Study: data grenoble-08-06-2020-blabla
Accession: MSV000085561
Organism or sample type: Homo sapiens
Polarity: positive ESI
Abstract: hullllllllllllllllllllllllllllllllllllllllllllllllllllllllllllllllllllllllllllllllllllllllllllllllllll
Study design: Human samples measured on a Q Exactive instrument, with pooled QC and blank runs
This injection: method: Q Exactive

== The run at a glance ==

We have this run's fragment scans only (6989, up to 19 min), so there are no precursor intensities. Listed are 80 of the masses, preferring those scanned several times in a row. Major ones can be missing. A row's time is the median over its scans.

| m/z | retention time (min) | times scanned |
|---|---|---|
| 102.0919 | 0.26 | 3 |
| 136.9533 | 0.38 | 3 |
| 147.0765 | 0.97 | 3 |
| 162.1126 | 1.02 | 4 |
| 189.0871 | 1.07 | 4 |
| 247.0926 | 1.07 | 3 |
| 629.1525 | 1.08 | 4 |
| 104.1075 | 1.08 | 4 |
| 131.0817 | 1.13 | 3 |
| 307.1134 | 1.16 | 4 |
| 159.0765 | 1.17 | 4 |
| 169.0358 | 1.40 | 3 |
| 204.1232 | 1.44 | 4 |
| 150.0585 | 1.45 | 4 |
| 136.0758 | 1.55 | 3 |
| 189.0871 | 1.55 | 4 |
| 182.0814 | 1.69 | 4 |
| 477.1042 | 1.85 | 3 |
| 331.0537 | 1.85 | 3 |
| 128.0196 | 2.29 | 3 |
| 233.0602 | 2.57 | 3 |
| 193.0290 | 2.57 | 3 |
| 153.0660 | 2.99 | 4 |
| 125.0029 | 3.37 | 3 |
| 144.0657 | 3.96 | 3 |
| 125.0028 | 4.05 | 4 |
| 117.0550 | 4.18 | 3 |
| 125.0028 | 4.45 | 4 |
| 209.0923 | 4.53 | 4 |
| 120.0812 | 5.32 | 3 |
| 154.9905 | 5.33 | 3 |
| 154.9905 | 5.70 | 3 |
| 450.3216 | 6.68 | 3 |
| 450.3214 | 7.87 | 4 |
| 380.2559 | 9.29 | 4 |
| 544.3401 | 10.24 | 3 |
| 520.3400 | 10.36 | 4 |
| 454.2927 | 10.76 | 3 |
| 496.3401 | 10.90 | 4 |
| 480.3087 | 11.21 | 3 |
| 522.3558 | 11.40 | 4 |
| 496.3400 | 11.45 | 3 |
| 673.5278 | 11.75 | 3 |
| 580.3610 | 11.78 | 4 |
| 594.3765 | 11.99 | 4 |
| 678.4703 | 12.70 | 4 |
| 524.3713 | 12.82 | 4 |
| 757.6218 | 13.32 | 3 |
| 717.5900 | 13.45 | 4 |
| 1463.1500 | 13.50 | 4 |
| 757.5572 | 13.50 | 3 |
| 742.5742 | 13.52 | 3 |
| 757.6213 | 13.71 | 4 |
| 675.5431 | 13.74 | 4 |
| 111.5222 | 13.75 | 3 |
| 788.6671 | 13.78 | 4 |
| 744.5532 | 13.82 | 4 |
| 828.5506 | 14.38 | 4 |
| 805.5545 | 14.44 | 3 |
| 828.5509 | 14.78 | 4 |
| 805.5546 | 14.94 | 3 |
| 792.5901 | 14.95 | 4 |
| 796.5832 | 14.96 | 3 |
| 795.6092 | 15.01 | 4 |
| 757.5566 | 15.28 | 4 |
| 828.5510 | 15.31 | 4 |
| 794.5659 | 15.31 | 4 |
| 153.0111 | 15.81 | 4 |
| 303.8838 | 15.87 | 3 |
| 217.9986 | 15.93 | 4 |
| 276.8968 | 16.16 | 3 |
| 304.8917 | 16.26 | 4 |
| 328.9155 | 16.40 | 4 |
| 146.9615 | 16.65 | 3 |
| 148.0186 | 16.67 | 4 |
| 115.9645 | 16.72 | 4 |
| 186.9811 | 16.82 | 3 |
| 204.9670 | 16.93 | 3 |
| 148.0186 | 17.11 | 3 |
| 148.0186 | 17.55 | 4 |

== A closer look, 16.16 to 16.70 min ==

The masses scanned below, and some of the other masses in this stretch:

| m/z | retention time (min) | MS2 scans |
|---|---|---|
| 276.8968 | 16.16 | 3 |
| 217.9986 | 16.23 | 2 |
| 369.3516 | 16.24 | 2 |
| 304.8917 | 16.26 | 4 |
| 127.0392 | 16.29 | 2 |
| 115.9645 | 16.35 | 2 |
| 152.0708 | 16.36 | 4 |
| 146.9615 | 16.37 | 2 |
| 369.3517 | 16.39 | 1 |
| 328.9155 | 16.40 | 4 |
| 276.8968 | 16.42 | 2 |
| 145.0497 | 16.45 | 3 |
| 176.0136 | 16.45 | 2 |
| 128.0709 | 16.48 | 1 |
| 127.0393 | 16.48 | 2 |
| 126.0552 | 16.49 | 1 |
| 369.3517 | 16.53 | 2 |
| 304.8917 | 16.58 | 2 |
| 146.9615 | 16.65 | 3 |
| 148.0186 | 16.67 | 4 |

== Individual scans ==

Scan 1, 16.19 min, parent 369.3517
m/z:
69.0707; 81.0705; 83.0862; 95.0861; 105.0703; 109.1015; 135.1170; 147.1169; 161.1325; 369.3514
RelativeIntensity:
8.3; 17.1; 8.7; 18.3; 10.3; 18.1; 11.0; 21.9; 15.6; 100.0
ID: Composition C27H45+; not identified further. Class: Steroids and steroid derivatives.
Peaks: 369.3514 = C27H45+ (precursor); 161.1325 = C12H17+; 147.1169 = C11H15+; 135.1170 = C10H15+; 109.1015 = C8H13+; 105.0703 = C8H9+; 95.0861 = C7H11+; 83.0862 = C6H11+; 81.0705 = C6H9+; 69.0707 = C5H9+

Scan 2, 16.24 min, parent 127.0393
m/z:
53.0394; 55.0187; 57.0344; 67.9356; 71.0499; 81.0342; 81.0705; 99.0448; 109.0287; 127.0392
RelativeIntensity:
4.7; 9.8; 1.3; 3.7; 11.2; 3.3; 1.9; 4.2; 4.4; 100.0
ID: Composition C6H7O3+; not identified further. Class: Pyrans.
Peaks: 127.0392 = C6H7O3+ (precursor); 109.0287 = C6H5O2+ (H2O lost); 99.0448 = C5H7O2+ (CO lost); 81.0342 = C5H5O+ (CH2O2 lost); 71.0499 = C4H7O+ (C2O2 lost); 57.0344 = C3H5O+ (C3H2O2 lost); 55.0187 = C3H3O+ (C3H4O2 lost); 53.0394 = C4H5+ (C2H2O3 lost)

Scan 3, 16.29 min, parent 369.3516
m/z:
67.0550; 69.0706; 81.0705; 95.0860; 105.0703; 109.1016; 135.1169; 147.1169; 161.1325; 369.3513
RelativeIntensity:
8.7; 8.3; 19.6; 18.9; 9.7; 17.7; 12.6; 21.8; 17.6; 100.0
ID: Composition C27H45+; not identified further. Class: Steroids and steroid derivatives.
Peaks: 369.3513 = C27H45+ (precursor); 161.1325 = C12H17+; 147.1169 = C11H15+; 135.1169 = C10H15+; 109.1016 = C8H13+; 105.0703 = C8H9+; 95.0860 = C7H11+; 81.0705 = C6H9+; 69.0706 = C5H9+; 67.0550 = C5H7+

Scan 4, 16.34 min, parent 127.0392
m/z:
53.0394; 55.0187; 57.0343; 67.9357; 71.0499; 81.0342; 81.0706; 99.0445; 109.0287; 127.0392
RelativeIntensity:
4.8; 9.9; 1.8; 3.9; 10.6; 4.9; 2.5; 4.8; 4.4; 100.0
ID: Composition C6H7O3+; not identified further. Class: Pyrans.
Peaks: 127.0392 = C6H7O3+ (precursor); 109.0287 = C6H5O2+ (H2O lost); 99.0445 = C5H7O2+ (CO lost); 81.0342 = C5H5O+ (CH2O2 lost); 71.0499 = C4H7O+ (C2O2 lost); 57.0343 = C3H5O+ (C3H2O2 lost); 55.0187 = C3H3O+ (C3H4O2 lost); 53.0394 = C4H5+ (C2H2O3 lost)

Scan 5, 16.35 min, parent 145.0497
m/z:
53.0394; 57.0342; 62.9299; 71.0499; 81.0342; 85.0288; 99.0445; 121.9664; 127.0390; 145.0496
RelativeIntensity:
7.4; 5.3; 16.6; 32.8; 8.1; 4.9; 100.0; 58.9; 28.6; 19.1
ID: Composition C6H9O4+; not identified further.
Peaks: 145.0496 = C6H9O4+ (precursor); 127.0390 = C6H7O3+ (H2O lost); 99.0445 = C5H7O2+ (CH2O2 lost); 85.0288 = C4H5O2+ (C2H4O2 lost); 81.0342 = C5H5O+ (CH2O2 + H2O lost); 71.0499 = C4H7O+ (C2H2O3 lost); 57.0342 = C3H5O+ (C3H4O3 lost); 53.0394 = C4H5+ (C2H4O4 lost)

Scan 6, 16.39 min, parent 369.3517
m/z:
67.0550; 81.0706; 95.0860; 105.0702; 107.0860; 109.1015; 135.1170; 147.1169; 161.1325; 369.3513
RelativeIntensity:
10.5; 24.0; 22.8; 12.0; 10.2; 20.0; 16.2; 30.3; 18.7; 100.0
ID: Composition C27H45+; not identified further.
Peaks: 369.3513 = C27H45+ (precursor); 161.1325 = C12H17+; 147.1169 = C11H15+; 135.1170 = C10H15+; 109.1015 = C8H13+; 107.0860 = C8H11+; 105.0702 = C8H9+; 95.0860 = C7H11+; 81.0706 = C6H9+; 67.0550 = C5H7+

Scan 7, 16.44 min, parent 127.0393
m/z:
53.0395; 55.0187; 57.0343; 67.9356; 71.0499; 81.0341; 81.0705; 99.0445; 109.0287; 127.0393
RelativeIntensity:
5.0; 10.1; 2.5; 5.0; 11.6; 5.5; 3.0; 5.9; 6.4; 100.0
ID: Composition C6H7O3+; not identified further.
Peaks: 127.0393 = C6H7O3+ (precursor); 109.0287 = C6H5O2+ (H2O lost); 99.0445 = C5H7O2+ (CO lost); 81.0341 = C5H5O+ (CH2O2 lost); 71.0499 = C4H7O+ (C2O2 lost); 57.0343 = C3H5O+ (C3H2O2 lost); 55.0187 = C3H3O+ (C3H4O2 lost); 53.0395 = C4H5+ (C2H2O3 lost)

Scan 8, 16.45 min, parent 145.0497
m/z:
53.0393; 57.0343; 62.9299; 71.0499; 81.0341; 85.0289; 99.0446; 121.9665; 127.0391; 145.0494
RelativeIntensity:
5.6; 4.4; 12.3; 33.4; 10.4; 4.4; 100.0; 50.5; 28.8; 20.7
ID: Composition C6H9O4+; not identified further.
Peaks: 145.0494 = C6H9O4+ (precursor); 127.0391 = C6H7O3+ (H2O lost); 99.0446 = C5H7O2+ (CH2O2 lost); 85.0289 = C4H5O2+ (C2H4O2 lost); 81.0341 = C5H5O+ (CH2O2 + H2O lost); 71.0499 = C4H7O+ (C2H2O3 lost); 57.0343 = C3H5O+ (C3H4O3 lost); 53.0393 = C4H5+ (C2H4O4 lost)

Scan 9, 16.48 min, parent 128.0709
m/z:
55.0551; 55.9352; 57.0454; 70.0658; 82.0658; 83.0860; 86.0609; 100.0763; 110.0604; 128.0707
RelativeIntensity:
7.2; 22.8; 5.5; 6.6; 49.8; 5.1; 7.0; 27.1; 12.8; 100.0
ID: Composition C6H10NO2+; not identified further. Class: Carboxylic acids and derivatives.
Peaks: 128.0707 = C6H10NO2+ (precursor); 110.0604 = C6H8NO+ (H2O lost); 100.0763 = C5H10NO+ (CO lost); 86.0609 = C4H8NO+ (C2H2O lost); 82.0658 = C5H8N+ (CH2O2 lost); 70.0658 = C4H8N+ (C2H2O2 lost); 55.0551 = C4H7+ (C2H3NO2 lost)

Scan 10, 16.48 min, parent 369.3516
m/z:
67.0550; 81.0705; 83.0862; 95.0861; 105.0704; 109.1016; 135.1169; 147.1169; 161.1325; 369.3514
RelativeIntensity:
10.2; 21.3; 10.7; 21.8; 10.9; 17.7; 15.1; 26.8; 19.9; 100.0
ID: Composition C27H45+; not identified further.
Peaks: 369.3514 = C27H45+ (precursor); 161.1325 = C12H17+; 147.1169 = C11H15+; 135.1169 = C10H15+; 109.1016 = C8H13+; 105.0704 = C8H9+; 95.0861 = C7H11+; 83.0862 = C6H11+; 81.0705 = C6H9+; 67.0550 = C5H7+

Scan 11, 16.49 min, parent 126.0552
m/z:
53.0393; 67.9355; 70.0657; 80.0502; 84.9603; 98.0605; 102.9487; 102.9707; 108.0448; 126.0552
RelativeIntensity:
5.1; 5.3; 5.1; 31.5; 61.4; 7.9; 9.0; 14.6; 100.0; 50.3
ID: Ion C6H8NO2+, likely [M+H]+ of C6H7NO2; structure open. Class: Phenols.
Structure candidates for C6H7NO2 [M+H]+, most likely first: 4-aminobenzene-1,3-diol, Nc1ccc(O)cc1O, p=0.07; 4-Aminocatechol, Nc1ccc(O)c(O)c1, p=0.07; 3-aminobenzene-1,2-diol, Nc1cccc(O)c1O, p=0.07; 2-aminobenzene-1,3-diol, Nc1c(O)cccc1O, p=0.05; aminohydroquinone, Nc1cc(O)ccc1O, p=0.04; something else, p=0.70
Peaks: 126.0552 = C6H8NO2+ (precursor); 108.0448 = C6H6NO+ (H2O lost); 98.0605 = C5H8NO+ (CO lost); 80.0502 = C5H6N+ (CH2O2 lost); 70.0657 = C4H8N+ (C2O2 lost); 53.0393 = C4H5+ (C2H3NO2 lost)

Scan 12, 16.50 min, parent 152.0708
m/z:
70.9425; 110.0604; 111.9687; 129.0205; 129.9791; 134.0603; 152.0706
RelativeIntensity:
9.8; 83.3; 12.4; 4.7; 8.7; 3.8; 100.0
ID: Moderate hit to Acetaminophen, CC(=O)Nc1ccc(O)cc1; C8H9NO2 as [M+H]+. The formula is firmer than the structure. Alternative with the same formula: 3-Acetamidophenol (CC(=O)Nc1cccc(O)c1).
Peaks: 152.0706 = C8H10NO2+ (precursor); 134.0603 = C8H8NO+ (H2O lost); 110.0604 = C6H8NO+ (C2H2O lost)

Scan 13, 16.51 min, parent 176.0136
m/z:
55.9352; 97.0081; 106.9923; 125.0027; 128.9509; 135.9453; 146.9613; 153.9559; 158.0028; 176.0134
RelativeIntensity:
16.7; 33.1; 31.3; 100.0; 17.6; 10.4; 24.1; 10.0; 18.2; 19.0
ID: Precursor loses H2O to 158.0028.

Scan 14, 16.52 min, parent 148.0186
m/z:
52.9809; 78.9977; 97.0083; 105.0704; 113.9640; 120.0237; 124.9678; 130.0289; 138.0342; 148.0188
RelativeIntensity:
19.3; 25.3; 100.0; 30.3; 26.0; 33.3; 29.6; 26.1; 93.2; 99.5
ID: Precursor loses CO to 120.0237.

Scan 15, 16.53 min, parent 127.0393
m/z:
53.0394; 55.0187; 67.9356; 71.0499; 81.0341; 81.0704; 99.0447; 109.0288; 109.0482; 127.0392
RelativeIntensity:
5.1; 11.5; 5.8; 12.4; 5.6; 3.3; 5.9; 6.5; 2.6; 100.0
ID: Composition C6H7O3+; not identified further. Class: Pyrans.
Peaks: 127.0392 = C6H7O3+ (precursor); 109.0288 = C6H5O2+ (H2O lost); 99.0447 = C5H7O2+ (CO lost); 81.0341 = C5H5O+ (CH2O2 lost); 71.0499 = C4H7O+ (C2O2 lost); 55.0187 = C3H3O+ (C3H4O2 lost); 53.0394 = C4H5+ (C2H2O3 lost)

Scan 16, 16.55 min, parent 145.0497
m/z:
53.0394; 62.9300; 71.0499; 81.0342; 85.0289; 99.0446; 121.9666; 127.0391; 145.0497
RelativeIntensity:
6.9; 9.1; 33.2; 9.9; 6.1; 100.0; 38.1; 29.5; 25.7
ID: Composition C6H9O4+; not identified further.
Peaks: 145.0497 = C6H9O4+ (precursor); 127.0391 = C6H7O3+ (H2O lost); 99.0446 = C5H7O2+ (CH2O2 lost); 85.0289 = C4H5O2+ (C2H4O2 lost); 81.0342 = C5H5O+ (CH2O2 + H2O lost); 71.0499 = C4H7O+ (C2H2O3 lost); 53.0394 = C4H5+ (C2H4O4 lost)

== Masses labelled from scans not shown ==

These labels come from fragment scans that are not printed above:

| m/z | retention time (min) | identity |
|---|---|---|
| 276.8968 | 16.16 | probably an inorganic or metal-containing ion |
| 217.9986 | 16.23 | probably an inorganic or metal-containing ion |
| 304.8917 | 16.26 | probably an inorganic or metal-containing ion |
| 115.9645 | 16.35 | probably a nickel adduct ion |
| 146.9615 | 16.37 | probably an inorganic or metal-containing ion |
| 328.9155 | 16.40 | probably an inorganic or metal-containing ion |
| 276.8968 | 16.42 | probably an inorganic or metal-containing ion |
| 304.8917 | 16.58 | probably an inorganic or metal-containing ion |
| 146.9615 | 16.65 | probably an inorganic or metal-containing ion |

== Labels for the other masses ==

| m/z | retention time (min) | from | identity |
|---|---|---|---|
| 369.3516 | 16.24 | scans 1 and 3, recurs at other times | C27H45+ (perhaps background, or a peak's tail) |
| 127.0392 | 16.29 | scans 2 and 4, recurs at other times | C6H7O3+ (perhaps background, or a peak's tail) |
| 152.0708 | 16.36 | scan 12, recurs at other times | tentatively Acetaminophen or an isomer, C8H9NO2 [M+H]+ (perhaps background, or a peak's tail) |
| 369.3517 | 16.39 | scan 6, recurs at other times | C27H45+ (perhaps background, or a peak's tail) |
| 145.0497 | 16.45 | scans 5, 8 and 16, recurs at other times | C6H9O4+ (perhaps background, or a peak's tail) |
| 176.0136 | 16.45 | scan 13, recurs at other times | unknown (perhaps background, or a peak's tail) |
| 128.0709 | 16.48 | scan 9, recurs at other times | C6H10NO2+ (perhaps background, or a peak's tail) |
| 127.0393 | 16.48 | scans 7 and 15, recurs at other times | C6H7O3+ (perhaps background, or a peak's tail) |
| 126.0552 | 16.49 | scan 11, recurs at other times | probably C6H7NO2 [M+H]+ (perhaps background, or a peak's tail) |
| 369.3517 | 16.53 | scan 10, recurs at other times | C27H45+ (perhaps background, or a peak's tail) |
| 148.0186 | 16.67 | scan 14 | unknown |